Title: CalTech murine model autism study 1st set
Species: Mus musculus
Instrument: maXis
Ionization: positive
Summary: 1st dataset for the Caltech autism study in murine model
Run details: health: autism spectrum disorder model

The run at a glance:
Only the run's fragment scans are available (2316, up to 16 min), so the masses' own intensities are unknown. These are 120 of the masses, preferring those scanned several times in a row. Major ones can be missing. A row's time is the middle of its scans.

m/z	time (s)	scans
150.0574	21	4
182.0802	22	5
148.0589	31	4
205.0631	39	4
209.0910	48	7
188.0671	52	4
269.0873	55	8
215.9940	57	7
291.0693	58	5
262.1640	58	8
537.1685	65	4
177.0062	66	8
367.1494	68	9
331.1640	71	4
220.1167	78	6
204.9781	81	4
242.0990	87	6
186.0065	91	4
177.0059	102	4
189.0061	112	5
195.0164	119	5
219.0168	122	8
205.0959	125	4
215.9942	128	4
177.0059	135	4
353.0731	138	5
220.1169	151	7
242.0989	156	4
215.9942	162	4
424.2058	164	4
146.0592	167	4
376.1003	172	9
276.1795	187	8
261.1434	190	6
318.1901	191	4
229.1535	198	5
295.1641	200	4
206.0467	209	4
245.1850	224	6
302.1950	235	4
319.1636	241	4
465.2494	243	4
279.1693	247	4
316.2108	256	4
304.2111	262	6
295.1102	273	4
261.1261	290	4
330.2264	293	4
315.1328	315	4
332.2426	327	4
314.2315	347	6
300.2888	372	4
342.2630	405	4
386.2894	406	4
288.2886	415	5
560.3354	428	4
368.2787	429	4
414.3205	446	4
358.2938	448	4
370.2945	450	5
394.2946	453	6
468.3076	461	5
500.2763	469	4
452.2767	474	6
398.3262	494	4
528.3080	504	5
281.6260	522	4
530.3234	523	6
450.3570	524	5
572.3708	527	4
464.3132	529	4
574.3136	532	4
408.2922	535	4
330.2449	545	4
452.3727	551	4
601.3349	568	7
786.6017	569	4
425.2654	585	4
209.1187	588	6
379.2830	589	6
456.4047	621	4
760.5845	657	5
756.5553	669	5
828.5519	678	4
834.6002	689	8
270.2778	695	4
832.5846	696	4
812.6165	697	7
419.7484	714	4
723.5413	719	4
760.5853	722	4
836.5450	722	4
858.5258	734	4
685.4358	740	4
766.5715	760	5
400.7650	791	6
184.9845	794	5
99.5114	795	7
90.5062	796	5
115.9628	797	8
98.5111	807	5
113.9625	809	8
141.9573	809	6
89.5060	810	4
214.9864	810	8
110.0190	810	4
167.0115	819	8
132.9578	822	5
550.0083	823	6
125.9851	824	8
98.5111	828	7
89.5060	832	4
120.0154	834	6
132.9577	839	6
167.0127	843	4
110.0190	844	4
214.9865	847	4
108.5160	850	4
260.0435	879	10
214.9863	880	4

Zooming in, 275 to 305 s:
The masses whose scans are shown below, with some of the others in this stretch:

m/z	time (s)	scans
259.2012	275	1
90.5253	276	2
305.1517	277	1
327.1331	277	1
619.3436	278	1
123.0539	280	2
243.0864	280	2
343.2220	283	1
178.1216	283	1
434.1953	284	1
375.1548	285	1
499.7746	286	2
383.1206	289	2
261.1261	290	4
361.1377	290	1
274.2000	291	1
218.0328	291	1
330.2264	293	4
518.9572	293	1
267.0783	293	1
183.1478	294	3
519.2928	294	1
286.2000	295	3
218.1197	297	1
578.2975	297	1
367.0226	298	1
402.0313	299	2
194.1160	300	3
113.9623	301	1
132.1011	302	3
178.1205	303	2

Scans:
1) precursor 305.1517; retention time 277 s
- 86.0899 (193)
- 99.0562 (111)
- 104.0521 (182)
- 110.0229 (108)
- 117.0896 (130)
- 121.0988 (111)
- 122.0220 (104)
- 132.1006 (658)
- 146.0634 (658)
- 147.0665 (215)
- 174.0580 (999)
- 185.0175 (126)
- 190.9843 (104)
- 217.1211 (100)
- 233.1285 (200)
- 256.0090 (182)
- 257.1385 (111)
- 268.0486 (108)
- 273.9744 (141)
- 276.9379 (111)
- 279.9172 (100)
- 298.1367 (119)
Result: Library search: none. No formula scored well.

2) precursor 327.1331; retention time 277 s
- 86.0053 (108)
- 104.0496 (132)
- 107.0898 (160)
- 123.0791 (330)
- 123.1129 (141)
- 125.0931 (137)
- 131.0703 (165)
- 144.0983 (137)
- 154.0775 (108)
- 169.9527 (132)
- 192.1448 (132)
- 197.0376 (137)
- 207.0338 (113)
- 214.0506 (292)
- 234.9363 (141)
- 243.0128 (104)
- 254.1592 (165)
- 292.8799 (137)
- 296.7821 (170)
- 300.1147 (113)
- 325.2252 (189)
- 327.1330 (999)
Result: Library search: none. No formula scored well. Fragments with one fitting formula: 131.0703 C6H11O3+, 104.0496 C7H6N+.

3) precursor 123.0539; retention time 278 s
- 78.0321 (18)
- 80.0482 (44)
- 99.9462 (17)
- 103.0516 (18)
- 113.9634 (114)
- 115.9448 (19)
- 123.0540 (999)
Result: Ion C6H7N2O+, likely [M+H]+ of C6H6N2O; structure open.

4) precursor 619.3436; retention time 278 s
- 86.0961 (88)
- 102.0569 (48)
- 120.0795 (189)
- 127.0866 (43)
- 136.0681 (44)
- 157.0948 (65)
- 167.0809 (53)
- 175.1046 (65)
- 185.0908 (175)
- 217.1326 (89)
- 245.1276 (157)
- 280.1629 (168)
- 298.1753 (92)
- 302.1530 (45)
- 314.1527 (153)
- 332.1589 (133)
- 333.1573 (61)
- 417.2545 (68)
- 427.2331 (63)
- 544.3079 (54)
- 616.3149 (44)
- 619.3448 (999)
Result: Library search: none. No formula scored well. Neutral losses: C2H5NO2 to 544.3079. Fragments with one fitting formula: 127.0866 C6H11N2O+, 120.0795 C8H10N+, 86.0961 C5H12N+. Commonly read as 120.0795 (phenylalanine immonium), 86.0961 (leucine or isoleucine immonium), though other structures fit.

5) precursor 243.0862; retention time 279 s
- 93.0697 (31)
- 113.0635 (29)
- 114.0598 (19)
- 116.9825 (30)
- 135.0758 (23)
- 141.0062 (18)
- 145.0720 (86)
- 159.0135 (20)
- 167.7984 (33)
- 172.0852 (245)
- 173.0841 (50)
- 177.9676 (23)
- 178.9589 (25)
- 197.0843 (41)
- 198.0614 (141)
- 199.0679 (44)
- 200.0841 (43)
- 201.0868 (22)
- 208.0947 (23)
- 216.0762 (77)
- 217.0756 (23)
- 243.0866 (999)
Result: The ion is C12H11N4O2+. This scan alone may not settle the call.

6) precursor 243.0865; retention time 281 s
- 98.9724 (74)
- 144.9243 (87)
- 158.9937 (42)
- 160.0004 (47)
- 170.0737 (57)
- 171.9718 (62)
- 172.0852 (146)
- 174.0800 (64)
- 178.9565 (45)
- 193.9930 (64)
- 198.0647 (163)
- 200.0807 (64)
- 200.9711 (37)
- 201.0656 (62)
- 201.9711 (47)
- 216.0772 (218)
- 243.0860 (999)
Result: The ion is C12H11N4O2+.

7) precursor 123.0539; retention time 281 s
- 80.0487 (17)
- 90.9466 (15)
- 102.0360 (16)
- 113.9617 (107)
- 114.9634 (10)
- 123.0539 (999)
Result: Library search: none. No formula scored well. Neutral losses: HNCO to 80.0487. Fragments with one fitting formula: 80.0487 C5H6N+.

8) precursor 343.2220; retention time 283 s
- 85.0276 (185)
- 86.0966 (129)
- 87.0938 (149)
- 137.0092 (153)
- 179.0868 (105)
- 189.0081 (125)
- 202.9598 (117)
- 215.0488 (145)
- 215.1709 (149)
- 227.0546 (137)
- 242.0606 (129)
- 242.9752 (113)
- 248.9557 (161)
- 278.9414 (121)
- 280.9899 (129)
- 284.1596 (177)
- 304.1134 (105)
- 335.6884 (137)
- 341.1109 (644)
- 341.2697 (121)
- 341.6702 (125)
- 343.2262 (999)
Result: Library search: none. No formula scored well. Fragments with one fitting formula: 86.0966 C5H12N+, 85.0276 C4H5O2+. Commonly read as 86.0966 (leucine or isoleucine immonium), though other structures fit.

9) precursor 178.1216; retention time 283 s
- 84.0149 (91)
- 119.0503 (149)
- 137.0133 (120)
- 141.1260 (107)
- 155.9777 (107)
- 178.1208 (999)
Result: The ion is C11H16NO+. This scan alone may not settle the call.

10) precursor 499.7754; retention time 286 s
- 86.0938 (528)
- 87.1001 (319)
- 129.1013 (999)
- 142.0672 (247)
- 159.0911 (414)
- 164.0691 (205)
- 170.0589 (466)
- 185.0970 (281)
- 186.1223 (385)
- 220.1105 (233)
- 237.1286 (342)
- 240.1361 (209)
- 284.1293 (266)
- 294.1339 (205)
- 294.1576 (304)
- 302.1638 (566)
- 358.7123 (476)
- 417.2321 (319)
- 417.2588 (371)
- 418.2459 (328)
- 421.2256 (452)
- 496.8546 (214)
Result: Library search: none. No formula scored well.

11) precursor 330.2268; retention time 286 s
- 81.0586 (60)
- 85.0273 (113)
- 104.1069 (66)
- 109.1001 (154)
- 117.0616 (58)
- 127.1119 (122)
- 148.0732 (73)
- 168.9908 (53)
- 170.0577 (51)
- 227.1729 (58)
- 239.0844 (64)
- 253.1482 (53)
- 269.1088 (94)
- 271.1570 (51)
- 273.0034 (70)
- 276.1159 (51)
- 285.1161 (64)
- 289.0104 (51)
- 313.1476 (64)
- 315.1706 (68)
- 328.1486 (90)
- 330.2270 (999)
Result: Ion formula probably C17H32NO5+.

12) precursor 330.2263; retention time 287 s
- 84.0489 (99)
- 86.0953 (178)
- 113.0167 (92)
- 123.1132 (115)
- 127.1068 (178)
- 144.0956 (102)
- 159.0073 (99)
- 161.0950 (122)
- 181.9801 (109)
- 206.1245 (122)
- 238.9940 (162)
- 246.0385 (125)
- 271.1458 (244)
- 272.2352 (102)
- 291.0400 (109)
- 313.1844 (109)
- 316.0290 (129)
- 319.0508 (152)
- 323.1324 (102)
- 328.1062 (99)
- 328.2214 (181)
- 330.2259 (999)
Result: Ion formula probably C17H32NO5+. This scan alone may not settle the call. Some main peaks are unassigned, so the spectrum may be mixed.

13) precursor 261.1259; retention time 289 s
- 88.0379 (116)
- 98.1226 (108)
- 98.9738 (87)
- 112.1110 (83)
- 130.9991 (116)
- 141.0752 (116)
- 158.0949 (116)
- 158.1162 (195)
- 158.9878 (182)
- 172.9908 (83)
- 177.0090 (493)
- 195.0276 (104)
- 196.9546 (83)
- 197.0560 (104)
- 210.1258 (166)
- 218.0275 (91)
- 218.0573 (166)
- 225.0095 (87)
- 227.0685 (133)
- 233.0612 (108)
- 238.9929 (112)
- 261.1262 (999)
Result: Ion formula probably C11H21N2O3S+. This scan alone may not settle the call. Some main peaks are unassigned, so the spectrum may be mixed.

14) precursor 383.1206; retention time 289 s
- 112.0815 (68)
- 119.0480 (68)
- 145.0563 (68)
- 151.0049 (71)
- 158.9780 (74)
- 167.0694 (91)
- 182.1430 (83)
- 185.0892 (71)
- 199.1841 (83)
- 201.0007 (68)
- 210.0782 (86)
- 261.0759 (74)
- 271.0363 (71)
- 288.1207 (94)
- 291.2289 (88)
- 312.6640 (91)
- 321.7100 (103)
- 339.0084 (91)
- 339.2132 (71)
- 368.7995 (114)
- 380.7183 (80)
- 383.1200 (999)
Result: Ion formula probably C18H20N2NaO6+. This ion alone may not settle the call.

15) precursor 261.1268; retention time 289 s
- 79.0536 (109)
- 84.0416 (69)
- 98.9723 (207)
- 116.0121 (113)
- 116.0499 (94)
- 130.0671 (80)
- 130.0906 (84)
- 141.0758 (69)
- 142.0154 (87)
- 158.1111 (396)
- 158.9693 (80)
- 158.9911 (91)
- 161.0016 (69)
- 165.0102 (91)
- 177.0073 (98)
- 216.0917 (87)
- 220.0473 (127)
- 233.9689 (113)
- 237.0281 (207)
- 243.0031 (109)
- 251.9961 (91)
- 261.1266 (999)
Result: Ion formula probably C11H21N2O3S+. This scan alone may not settle the call.

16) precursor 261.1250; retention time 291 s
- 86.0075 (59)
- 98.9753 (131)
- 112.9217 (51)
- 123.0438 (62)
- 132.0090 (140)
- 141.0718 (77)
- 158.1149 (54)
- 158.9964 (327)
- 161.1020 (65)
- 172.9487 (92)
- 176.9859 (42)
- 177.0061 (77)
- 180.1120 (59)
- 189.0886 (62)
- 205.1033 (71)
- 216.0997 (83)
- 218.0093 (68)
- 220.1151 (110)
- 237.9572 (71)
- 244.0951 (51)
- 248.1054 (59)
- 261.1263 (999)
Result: Ion formula probably C11H21N2O3S+. This scan alone may not settle the call.

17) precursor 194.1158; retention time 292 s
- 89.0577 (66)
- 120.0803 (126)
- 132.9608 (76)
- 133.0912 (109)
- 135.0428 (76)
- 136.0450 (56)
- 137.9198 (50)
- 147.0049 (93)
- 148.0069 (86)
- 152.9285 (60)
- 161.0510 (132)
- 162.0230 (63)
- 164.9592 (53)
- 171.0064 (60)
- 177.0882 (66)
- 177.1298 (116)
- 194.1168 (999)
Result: Ion formula probably C11H16NO2+. This scan alone may not settle the call.

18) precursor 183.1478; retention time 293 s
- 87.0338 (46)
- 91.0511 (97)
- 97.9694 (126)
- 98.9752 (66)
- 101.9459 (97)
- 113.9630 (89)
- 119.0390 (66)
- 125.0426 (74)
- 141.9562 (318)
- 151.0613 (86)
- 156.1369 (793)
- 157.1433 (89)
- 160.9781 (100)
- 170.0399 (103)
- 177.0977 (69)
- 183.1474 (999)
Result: The ion is C10H19N2O+. This scan alone may not settle the call.

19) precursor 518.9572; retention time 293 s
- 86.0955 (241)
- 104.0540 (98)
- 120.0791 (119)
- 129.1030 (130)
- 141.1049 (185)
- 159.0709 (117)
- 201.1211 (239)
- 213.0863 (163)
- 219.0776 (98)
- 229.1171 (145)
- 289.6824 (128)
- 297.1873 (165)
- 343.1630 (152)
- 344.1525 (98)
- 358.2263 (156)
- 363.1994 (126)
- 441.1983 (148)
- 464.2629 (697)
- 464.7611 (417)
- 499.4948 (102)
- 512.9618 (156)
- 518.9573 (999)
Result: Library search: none. No formula scored well. Fragments with one fitting formula: 120.0791 C8H10N+, 86.0955 C5H12N+. Commonly read as 120.0791 (phenylalanine immonium), 86.0955 (leucine or isoleucine immonium), though other structures fit.

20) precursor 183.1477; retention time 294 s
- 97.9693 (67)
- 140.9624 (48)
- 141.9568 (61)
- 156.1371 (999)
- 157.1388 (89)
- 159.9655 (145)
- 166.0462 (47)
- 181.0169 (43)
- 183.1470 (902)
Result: Ion C10H19N2O+, likely [M+H]+ of C10H18N2O; structure open. This scan alone may not settle the call.
Annotated peaks:
  156.1371 C9H18NO+ (loss of HCN)
  183.1470 precursor

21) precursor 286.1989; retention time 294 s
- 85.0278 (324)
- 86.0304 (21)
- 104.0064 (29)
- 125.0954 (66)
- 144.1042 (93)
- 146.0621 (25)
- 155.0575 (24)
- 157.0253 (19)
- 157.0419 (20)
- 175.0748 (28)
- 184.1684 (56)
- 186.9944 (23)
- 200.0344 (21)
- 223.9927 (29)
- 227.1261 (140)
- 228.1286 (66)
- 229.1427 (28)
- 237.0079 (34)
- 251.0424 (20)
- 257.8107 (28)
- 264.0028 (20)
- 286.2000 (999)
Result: The ion is C15H28NO4+. This scan alone may not settle the call.
Annotated peaks:
  85.0278 C4H5O2+
  125.0954 C8H13O+
  184.1684 C11H22NO+
  227.1261 C12H19O4+ (loss of C3H9N)
  229.1427 C12H21O4+ (loss of C3H7N)
  286.2000 precursor

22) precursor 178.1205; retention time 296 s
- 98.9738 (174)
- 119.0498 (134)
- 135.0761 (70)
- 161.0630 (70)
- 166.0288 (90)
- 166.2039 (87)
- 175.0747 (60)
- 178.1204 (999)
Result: Ion formula probably C9H17NNaO+. May be an in-source fragment.

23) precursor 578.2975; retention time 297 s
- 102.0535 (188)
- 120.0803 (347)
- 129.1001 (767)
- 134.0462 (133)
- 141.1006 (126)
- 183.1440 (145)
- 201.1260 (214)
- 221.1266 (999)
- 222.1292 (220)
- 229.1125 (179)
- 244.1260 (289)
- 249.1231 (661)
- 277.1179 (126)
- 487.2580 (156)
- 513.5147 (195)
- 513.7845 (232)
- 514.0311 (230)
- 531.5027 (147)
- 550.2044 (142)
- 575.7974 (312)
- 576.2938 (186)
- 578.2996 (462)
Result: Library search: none. No formula scored well. Fragments with one fitting formula: 120.0803 C8H10N+, 102.0535 C4H8NO2+. Commonly read as 120.0803 (phenylalanine immonium), though other structures fit.

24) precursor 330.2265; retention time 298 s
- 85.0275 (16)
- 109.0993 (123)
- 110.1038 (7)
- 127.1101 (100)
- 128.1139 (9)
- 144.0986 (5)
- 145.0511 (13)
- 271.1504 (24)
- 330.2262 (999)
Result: Ion formula probably C17H32NO5+. This scan alone may not settle the call.

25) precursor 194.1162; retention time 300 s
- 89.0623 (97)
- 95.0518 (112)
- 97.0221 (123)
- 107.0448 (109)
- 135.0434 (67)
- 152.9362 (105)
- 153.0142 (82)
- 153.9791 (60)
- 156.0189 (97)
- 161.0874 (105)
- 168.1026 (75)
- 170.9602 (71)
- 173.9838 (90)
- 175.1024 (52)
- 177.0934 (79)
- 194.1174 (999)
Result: Ion formula probably C11H16NO2+. This scan alone may not settle the call.

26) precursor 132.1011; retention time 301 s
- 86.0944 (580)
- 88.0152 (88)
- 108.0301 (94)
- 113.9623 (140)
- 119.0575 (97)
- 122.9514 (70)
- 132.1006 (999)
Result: Ion formula probably C6H14NO2+.

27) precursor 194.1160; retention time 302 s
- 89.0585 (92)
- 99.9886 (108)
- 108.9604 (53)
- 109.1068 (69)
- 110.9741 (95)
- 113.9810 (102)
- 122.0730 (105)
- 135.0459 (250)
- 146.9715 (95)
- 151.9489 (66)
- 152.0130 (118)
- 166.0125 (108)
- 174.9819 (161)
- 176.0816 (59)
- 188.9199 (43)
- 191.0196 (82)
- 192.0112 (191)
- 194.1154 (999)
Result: The ion is C11H16NO2+. This scan alone may not settle the call.

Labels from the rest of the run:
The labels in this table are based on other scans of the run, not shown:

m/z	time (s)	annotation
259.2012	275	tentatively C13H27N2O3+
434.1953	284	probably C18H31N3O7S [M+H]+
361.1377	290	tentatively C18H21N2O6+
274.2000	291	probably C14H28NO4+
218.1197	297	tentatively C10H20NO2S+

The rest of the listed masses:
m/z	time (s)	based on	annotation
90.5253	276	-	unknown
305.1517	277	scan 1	unknown
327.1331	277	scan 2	unknown
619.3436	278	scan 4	unknown
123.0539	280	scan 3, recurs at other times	probably C6H6N2O [M+H]+ (perhaps background, or a peak's tail)
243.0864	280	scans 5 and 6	probably C12H11N4O2+
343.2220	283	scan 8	unknown
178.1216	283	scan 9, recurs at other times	probably C11H16NO+ (perhaps background, or a peak's tail)
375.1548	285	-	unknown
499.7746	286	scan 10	unknown
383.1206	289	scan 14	tentatively C18H20N2NaO6+
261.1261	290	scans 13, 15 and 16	tentatively C11H21N2O3S+ (the spectrum may be mixed)
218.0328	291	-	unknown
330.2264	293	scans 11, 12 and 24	tentatively C17H32NO5+
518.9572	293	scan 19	unknown
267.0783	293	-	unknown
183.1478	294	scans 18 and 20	probably C10H18N2O [M+H]+
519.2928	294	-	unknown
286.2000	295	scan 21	probably C15H28NO4+
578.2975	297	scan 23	unknown
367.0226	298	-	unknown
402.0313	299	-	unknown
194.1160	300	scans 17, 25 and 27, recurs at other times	tentatively C11H16NO2+ (perhaps background, or a peak's tail)
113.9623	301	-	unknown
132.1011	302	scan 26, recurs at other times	tentatively C6H14NO2+ (perhaps background, or a peak's tail)
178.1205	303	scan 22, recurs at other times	tentatively C9H17NNaO+ (perhaps background, or a peak's tail)